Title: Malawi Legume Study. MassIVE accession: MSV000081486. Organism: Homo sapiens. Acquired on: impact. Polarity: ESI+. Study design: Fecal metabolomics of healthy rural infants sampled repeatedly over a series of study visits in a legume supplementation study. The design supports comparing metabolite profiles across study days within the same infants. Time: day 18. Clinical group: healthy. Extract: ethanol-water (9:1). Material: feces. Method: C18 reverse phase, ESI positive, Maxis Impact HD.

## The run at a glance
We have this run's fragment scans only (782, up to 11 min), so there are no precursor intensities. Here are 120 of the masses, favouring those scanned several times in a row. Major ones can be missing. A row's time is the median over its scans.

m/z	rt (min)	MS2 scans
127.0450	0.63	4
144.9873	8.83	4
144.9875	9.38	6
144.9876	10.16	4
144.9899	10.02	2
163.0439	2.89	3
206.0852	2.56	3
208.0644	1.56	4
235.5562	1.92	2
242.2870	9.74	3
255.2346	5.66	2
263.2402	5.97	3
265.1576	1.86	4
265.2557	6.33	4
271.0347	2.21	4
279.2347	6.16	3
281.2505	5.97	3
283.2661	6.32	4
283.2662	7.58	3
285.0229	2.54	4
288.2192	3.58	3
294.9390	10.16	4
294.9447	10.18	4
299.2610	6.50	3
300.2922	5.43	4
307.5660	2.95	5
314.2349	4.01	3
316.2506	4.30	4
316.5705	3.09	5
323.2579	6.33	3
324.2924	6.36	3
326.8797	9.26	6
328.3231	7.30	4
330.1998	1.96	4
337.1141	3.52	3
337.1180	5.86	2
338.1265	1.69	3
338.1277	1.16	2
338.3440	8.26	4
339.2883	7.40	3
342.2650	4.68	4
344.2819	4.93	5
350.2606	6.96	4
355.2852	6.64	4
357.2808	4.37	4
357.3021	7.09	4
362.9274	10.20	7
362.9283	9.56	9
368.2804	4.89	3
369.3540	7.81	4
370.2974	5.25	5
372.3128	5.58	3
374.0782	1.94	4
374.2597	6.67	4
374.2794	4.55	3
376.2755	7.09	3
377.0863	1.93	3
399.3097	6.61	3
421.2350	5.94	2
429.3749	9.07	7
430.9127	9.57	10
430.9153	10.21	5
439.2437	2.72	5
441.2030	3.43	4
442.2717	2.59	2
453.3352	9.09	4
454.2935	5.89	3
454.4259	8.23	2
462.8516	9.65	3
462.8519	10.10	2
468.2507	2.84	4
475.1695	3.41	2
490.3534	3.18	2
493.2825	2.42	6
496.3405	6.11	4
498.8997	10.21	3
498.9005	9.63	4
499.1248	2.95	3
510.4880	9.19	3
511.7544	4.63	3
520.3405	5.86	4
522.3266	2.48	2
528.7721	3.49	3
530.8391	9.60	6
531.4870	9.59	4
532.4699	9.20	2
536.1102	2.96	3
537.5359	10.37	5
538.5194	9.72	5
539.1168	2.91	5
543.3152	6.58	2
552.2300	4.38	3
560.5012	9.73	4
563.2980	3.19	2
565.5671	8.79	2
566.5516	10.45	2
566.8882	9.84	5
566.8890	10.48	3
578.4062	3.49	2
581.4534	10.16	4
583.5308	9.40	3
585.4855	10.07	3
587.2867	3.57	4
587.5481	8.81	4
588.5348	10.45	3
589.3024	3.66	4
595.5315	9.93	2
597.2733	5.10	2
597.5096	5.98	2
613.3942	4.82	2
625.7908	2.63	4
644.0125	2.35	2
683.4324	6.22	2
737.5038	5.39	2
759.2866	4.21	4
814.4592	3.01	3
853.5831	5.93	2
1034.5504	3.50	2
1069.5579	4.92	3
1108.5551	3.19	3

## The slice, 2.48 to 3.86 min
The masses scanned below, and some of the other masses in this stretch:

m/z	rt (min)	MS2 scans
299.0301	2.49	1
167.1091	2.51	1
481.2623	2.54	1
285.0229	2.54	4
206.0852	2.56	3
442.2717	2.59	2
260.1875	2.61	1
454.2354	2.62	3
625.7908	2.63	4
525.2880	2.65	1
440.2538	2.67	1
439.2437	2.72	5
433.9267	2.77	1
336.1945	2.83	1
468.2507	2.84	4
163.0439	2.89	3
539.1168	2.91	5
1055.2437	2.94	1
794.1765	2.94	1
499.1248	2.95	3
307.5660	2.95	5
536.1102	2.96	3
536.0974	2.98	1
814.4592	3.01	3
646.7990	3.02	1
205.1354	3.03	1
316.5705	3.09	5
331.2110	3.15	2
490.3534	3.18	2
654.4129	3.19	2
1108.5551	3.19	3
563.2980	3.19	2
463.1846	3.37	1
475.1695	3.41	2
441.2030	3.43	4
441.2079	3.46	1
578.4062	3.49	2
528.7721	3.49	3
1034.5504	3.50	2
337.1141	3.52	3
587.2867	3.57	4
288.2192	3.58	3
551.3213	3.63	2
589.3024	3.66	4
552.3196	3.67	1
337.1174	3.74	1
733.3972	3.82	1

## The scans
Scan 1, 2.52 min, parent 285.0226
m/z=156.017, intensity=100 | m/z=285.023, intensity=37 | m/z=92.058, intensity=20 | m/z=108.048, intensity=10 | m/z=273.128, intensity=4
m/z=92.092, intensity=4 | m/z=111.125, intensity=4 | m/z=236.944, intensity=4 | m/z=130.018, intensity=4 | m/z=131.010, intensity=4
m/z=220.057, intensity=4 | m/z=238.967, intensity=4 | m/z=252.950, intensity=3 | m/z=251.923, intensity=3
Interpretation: Ion formula probably C10H10ClN4O2S+. Some main peaks are unassigned, so the spectrum may be mixed.

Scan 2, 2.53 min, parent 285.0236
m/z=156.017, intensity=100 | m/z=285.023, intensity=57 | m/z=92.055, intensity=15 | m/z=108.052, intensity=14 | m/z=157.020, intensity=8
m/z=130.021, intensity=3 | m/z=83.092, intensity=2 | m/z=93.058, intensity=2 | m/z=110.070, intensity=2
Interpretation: Ion formula C10H10ClN4O2S+; adduct and structure open. This scan alone may not settle the call. Some main peaks are unassigned, so the spectrum may be mixed.

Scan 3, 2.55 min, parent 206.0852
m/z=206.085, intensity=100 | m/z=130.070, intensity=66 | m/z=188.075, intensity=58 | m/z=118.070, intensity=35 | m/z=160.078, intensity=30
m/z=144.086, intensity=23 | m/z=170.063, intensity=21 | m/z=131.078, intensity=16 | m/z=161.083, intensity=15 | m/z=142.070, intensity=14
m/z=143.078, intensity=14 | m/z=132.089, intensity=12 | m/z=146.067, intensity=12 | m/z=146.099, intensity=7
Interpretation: Ion formula probably C8H16NO3S+. This scan alone may not settle the call.
Annotated peaks: 130.070 C6H12NS+; 160.078 C7H14NOS+; 170.063 C8H12NOS+; 188.075 C8H14NO2S+; 206.085 precursor

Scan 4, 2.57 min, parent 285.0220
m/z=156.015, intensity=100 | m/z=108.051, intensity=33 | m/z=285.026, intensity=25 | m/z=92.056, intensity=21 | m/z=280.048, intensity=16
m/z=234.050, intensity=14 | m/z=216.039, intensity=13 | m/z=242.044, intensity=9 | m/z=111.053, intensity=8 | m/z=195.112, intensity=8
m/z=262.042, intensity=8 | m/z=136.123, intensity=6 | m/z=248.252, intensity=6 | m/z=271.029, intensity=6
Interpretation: Ion formula probably C10H10ClN4O2S+. Some main peaks are unassigned, so the spectrum may be mixed.

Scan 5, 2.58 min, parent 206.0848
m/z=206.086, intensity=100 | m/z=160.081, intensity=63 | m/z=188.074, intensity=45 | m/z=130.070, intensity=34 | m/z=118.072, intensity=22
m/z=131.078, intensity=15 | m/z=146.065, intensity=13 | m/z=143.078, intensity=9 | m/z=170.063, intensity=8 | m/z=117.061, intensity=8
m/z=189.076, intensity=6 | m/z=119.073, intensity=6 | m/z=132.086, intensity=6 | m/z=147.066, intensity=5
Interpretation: Ion formula probably C8H16NO3S+. This scan alone may not settle the call.

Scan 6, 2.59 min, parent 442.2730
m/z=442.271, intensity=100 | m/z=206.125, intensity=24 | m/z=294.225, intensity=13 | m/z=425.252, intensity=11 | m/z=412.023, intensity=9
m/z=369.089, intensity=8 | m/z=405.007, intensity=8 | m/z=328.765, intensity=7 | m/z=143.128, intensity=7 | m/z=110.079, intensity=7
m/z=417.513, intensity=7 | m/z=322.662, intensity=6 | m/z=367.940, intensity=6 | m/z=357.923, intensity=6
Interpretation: Ion formula probably C25H36N3O4+. This scan alone may not settle the call.

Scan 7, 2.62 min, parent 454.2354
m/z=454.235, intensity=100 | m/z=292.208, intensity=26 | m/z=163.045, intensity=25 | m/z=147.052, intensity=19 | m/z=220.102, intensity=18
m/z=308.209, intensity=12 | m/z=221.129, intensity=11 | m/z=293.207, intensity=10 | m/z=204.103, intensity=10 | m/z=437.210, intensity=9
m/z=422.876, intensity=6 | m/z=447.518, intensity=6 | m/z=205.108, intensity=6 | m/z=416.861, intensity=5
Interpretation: Likely formula C25H31N3O5 ([M+H]+, ion C25H32N3O5+).

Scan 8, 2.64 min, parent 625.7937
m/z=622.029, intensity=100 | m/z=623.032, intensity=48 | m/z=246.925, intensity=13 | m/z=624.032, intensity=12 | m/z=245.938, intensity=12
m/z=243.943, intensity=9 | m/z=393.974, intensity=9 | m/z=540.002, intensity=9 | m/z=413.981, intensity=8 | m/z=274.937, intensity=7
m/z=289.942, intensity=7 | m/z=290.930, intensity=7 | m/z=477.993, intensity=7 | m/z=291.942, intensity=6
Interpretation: Likely inorganic or metal-containing ion.

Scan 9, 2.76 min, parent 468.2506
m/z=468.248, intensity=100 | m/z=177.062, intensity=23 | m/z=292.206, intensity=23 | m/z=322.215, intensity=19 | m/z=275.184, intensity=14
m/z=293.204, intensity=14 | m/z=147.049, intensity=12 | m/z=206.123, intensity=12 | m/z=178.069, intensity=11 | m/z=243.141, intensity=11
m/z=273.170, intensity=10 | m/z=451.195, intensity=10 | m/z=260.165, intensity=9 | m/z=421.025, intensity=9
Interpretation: Ion formula C26H34N3O5+; adduct and structure open. This scan alone may not settle the call.

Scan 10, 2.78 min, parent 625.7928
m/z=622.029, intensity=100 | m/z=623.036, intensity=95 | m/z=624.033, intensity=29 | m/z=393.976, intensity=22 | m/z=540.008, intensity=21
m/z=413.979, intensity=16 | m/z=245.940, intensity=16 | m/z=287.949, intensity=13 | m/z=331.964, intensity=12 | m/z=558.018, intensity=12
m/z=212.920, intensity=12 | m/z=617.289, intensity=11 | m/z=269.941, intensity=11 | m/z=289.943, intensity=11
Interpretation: Likely inorganic or metal-containing ion.

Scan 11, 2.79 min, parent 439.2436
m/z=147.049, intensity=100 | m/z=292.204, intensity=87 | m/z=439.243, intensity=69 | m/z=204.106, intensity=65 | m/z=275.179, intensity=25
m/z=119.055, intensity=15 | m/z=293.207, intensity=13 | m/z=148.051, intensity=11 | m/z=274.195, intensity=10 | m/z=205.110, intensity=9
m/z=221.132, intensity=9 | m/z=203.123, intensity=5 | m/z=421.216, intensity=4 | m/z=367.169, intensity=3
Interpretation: Ion formula probably C25H32N3O4+. What was isolated is the M+1 isotope of that ion.

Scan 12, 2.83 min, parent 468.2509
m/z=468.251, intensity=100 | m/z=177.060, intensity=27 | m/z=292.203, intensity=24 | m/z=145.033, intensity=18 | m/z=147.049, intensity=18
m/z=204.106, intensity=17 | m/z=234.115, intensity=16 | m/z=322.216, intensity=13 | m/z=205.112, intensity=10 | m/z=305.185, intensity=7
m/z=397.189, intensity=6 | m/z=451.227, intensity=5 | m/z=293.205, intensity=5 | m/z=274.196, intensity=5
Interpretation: Likely formula C26H33N3O5 ([M+H]+, ion C26H34N3O5+).

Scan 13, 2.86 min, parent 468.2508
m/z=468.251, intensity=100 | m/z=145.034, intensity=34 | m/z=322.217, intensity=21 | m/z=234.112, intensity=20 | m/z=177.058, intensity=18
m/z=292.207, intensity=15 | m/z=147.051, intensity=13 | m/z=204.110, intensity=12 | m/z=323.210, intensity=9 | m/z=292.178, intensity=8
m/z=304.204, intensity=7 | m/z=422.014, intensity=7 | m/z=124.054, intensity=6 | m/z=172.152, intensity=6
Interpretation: Ion formula probably C26H34N3O5+.

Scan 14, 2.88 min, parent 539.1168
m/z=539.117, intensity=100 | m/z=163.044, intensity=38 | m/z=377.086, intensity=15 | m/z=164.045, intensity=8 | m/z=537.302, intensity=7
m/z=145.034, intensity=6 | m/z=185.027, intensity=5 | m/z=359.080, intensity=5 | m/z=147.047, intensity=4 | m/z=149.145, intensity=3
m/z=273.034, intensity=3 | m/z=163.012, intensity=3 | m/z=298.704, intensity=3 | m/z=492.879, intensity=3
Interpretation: Likely formula C25H24O12 ([M+Na]+, ion C25H24NaO12+).

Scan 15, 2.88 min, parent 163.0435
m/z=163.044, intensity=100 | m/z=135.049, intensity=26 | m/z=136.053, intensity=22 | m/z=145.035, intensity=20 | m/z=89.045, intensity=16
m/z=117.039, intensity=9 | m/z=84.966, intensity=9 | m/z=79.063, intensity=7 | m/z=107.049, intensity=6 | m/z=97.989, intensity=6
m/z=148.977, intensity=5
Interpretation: Mass differences fit CO to 135.049, CH2O2 to 117.039. Formula: undetermined. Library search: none.

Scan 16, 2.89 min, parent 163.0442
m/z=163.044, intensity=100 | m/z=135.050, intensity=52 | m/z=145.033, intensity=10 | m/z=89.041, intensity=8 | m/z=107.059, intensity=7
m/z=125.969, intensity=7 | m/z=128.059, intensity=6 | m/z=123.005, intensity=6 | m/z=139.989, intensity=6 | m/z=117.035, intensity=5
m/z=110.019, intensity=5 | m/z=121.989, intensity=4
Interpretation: Mass differences fit H2O to 145.033, CO to 135.050. Formula: undetermined. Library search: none.

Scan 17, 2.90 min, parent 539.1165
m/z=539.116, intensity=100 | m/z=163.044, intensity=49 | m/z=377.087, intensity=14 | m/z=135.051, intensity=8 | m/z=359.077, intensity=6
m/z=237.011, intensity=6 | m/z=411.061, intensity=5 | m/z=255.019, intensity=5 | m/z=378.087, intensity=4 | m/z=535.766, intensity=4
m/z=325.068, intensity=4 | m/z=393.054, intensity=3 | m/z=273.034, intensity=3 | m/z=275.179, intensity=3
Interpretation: Ion formula C25H24NaO12+; adduct and structure open.

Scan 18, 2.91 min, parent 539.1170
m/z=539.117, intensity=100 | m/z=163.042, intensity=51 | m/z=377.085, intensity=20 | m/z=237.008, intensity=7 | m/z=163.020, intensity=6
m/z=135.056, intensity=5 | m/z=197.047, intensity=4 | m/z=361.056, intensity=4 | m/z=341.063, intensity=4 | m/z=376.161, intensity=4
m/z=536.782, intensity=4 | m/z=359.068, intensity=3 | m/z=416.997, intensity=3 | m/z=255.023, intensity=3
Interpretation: Ion formula C25H24NaO12+; adduct and structure open.

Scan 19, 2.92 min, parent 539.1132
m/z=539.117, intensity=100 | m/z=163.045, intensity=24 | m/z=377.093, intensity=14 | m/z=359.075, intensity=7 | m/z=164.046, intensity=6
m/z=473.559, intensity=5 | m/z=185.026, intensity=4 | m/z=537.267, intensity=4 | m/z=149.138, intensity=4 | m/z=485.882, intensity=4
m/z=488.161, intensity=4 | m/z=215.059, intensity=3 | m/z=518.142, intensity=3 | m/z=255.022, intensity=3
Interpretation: Ion formula C25H24NaO12+; adduct and structure open. This scan alone may not settle the call.

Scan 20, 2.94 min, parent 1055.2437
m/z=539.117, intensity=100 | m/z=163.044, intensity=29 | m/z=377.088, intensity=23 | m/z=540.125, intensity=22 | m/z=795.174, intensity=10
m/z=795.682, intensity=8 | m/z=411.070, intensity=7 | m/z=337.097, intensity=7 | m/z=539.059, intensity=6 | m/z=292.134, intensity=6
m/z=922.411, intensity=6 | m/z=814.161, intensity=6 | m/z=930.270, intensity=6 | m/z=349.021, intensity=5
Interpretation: Comes out with scan 14, and together they fit one molecule, C25H24O12, as [M+Na]+ there and [2M+Na]+ here. That would make the ion C50H48NaO24+.

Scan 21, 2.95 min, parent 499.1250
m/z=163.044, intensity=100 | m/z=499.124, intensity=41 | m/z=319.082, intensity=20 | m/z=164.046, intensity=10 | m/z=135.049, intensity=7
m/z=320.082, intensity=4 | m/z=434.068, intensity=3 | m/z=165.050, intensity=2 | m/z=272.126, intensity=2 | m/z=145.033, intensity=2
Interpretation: Ion formula C25H23O11+; adduct and structure open. This scan alone may not settle the call.

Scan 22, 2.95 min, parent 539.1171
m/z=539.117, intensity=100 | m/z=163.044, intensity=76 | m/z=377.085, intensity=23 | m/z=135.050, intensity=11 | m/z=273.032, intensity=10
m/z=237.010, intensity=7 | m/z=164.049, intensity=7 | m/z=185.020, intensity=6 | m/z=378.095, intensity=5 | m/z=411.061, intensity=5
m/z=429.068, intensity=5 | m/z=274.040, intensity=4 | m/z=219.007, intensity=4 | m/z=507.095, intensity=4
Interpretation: Ion formula C25H24NaO12+; adduct and structure open.

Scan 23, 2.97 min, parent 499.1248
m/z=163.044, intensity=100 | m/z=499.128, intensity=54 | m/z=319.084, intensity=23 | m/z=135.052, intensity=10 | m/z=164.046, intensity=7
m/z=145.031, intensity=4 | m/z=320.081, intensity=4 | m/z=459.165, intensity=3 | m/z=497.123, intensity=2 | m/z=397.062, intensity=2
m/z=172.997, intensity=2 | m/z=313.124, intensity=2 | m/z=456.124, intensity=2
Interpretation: Ion formula C25H23O11+; adduct and structure open. This scan alone may not settle the call.

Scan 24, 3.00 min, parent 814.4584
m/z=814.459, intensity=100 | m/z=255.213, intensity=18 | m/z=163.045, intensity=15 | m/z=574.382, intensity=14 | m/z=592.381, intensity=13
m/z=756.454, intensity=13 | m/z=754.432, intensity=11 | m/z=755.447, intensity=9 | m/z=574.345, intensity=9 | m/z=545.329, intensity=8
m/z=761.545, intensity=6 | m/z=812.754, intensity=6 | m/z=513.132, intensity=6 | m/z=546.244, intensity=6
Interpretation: Formula: undetermined. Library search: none.

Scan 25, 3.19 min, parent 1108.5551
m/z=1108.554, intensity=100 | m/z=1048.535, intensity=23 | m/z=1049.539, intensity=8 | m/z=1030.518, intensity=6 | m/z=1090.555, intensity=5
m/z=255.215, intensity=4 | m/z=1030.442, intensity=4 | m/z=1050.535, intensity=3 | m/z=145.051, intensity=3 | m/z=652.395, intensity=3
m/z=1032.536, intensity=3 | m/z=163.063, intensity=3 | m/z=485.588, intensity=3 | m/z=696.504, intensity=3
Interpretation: Ion formula probably C52H86NO24+.
Annotated peaks: 145.051 C6H9O4+; 652.395 C31H58NO13+; 696.504 C39H70NO9+; 1030.518 C50H80NO21+; 1032.536 C50H82NO21+; 1048.535 C50H82NO22+; 1108.554 precursor

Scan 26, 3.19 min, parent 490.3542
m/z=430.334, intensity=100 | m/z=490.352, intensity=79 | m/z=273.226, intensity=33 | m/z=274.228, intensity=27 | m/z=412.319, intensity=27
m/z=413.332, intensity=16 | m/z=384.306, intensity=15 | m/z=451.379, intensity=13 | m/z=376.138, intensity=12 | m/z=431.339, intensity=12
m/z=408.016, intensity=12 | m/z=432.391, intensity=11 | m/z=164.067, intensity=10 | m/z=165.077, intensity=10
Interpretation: Ion formula probably C29H48NO5+.
Annotated peaks: 165.077 C6H13O5+; 412.319 C27H42NO2+; 430.334 C27H44NO3+; 490.352 precursor

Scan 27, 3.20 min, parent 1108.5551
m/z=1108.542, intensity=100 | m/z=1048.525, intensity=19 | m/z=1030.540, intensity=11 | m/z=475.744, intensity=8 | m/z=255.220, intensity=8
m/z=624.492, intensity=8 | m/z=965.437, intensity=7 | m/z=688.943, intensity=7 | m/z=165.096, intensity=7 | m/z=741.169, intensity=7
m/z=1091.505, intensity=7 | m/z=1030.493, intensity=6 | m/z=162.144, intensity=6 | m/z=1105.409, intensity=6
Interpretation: Ion formula probably C52H86NO24+.

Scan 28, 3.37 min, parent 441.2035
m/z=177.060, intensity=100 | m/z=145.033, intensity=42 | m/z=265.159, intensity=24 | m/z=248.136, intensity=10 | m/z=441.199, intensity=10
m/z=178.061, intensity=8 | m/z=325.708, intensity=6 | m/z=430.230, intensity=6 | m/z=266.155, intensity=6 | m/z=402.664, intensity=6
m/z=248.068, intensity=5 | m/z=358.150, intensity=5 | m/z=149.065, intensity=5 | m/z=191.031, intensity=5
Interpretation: Ion formula C24H29N2O6+; adduct and structure open. Some main peaks are unassigned, so the spectrum may be mixed.

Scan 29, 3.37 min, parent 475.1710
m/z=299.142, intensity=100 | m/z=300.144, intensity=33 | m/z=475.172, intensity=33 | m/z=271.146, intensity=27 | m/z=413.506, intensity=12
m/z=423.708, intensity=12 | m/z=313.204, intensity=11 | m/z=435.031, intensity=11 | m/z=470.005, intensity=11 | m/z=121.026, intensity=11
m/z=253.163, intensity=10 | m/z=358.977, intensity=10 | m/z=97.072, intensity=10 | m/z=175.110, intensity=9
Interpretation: Formula: undetermined. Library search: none.

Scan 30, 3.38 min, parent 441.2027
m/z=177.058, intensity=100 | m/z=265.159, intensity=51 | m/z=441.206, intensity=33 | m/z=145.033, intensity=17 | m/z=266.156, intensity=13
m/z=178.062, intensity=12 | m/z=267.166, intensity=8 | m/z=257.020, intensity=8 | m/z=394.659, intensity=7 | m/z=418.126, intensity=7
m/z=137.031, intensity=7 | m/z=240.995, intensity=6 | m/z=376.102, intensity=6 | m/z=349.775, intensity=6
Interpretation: [M+H]+ of C24H28N2O6; probably Diferuloyl putrescine, COc1cc(C=CC(=O)NCCCCNC(=O)C=Cc2ccc(O)c(OC)c2)ccc1O or a near isomer.
Ranked candidates for C24H28N2O6 [M+H]+: Diferuloyl putrescine, COc1cc(C=CC(=O)NCCCCNC(=O)C=Cc2ccc(O)c(OC)c2)ccc1O 0.43; COc1ccc(C=CC(=O)NCCCCNC(=O)C=Cc2ccc(OC)c(O)c2)cc1O 0.12; not listed 0.45
Annotated peaks: 265.159 C19H21O+; 266.156 C18H20NO+; 441.206 precursor

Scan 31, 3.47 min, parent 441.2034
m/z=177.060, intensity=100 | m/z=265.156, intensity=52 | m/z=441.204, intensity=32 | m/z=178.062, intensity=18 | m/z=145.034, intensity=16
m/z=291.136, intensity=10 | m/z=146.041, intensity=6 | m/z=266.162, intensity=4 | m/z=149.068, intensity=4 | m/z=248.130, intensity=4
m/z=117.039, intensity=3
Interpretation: Ion formula C24H29N2O6+; adduct and structure open. This scan alone may not settle the call. Some main peaks are unassigned, so the spectrum may be mixed.

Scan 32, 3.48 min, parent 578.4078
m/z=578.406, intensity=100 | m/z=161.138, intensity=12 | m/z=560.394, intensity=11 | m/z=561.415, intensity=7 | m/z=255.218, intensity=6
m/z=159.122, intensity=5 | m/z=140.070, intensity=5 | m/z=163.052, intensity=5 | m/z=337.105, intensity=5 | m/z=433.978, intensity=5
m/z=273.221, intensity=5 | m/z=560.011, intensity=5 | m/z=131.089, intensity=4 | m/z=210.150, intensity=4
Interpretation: Ion formula probably C33H56NO7+. This scan alone may not settle the call.

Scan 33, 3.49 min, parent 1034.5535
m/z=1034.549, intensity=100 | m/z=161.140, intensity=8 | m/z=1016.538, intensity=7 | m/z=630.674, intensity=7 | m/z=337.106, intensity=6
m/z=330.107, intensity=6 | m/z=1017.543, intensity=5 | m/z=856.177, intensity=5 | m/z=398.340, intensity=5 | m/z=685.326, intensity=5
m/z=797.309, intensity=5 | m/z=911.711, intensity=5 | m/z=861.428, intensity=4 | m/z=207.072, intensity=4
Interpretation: Likely formula C50H83NO21 ([M+H]+, ion C50H84NO21+).
Ranked candidates for C50H83NO21 [M+H]+: CC1CCC2(NC1)OC1CC3C4CCC5CC(OC6OC(CO)C(OC7OC(CO)C(OC8OCC(O)C(O)C8O)C(O)C7OC7OC(CO)C(O)C(O)C7O)C(O)C6O)CCC5(C)C4CCC3(C)C1C2C 0.07; Tomatine, CC1CCC2(NC1)OC1CC3C4CCC5CC(OC6OC(CO)C(OC7OC(CO)C(O)C(OC8OCC(O)C(O)C8O)C7OC7OC(CO)C(O)C(O)C7O)C(O)C6O)CCC5(C)C4CCC3(C)C1C2C 0.06; CC1CCC2(NC1)OC1CC3C4CCC5CC(OC6OC(CO)C(OC7OC(CO)C(O)C(OC8OCC(O)C(O)C8O)C7O)C(O)C6OC6OC(CO)C(O)C(O)C6O)CCC5(C)C4CCC3(C)C1C2C 0.06; CC1CCC2(NC1)OC1CC3C4CCC5CC(OC6OC(CO)C(OC7OC(CO)C(O)C(O)C7OC7OC(CO)C(O)C(O)C7O)C(OC7OCC(O)C(O)C7O)C6O)CCC5(C)C4CCC3(C)C1C2C 0.04; not listed 0.77
Annotated peaks: 337.106 C20H17O5+; 398.340 C27H44NO+; 685.326 C30H53O17+; 797.309 C34H53O21+; 861.428 C38H69O21+; 1016.538 C50H82NO20+; 1034.549 precursor

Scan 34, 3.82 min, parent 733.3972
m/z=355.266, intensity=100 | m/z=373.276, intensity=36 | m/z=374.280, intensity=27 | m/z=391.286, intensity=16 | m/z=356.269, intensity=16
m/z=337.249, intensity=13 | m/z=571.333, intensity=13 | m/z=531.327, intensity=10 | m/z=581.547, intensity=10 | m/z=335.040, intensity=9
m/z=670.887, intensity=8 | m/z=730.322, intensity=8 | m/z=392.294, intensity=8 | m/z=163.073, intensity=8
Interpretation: Ion formula probably C36H61O15+. This scan alone may not settle the call.
Annotated peaks: 335.040 C15H11O9+; 355.266 C24H35O2+; 373.276 C24H37O3+; 391.286 C24H39O4+; 571.333 C26H51O13+

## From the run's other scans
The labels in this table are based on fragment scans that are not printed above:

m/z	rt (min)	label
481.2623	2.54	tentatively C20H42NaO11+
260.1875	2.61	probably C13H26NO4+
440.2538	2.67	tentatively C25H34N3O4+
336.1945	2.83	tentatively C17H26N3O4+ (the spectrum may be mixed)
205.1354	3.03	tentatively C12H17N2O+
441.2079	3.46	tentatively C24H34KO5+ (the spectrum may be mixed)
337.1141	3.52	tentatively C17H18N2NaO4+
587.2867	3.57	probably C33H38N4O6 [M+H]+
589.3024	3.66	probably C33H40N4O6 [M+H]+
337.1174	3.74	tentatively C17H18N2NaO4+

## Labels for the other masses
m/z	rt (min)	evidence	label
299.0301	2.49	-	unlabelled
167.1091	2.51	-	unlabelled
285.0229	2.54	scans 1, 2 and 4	tentatively C10H10ClN4O2S+ (the spectrum may be mixed)
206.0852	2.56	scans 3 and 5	tentatively C8H16NO3S+
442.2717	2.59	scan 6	tentatively C25H36N3O4+
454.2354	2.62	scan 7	probably C25H31N3O5 [M+H]+
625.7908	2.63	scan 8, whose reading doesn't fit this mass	unlabelled
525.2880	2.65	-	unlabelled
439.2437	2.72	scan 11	perhaps an isotope peak of C25H32N3O4+
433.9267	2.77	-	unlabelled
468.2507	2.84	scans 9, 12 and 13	probably C26H33N3O5 [M+H]+
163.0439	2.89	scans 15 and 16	unlabelled
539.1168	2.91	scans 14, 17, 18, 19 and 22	probably C25H24O12 [M+Na]+
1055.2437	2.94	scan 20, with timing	probably [2M+Na]+ of the molecule that gives 539.1168 (C25H24O12)
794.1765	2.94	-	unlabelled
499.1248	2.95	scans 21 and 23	probably C25H23O11+
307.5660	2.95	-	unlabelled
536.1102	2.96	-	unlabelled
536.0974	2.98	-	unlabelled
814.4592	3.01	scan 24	unlabelled
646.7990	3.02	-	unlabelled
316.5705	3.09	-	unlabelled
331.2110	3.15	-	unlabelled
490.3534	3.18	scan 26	tentatively C29H48NO5+
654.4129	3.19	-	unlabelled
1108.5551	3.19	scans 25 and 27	tentatively C52H86NO24+
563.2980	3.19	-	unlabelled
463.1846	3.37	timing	probably [M+Na]+ of the molecule that gives 441.2030 (likely Diferuloyl putrescine or an isomer)
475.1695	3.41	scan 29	unlabelled
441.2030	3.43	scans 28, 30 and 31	likely Diferuloyl putrescine or an isomer, C24H28N2O6 [M+H]+
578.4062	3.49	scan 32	tentatively C33H56NO7+
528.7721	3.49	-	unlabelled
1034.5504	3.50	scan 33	probably C50H83NO21 [M+H]+
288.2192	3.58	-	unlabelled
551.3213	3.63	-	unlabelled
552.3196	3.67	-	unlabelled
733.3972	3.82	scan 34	tentatively C36H61O15+

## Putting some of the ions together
- At 2.91 min, 2 masses probably come from one molecule, C25H24O12: 539.1168 [M+Na]+ and 1055.2437 [2M+Na]+.
- At 3.43 min, 2 masses probably come from one molecule, likely Diferuloyl putrescine or an isomer (C24H28N2O6): 441.2030 [M+H]+ and 463.1846 [M+Na]+.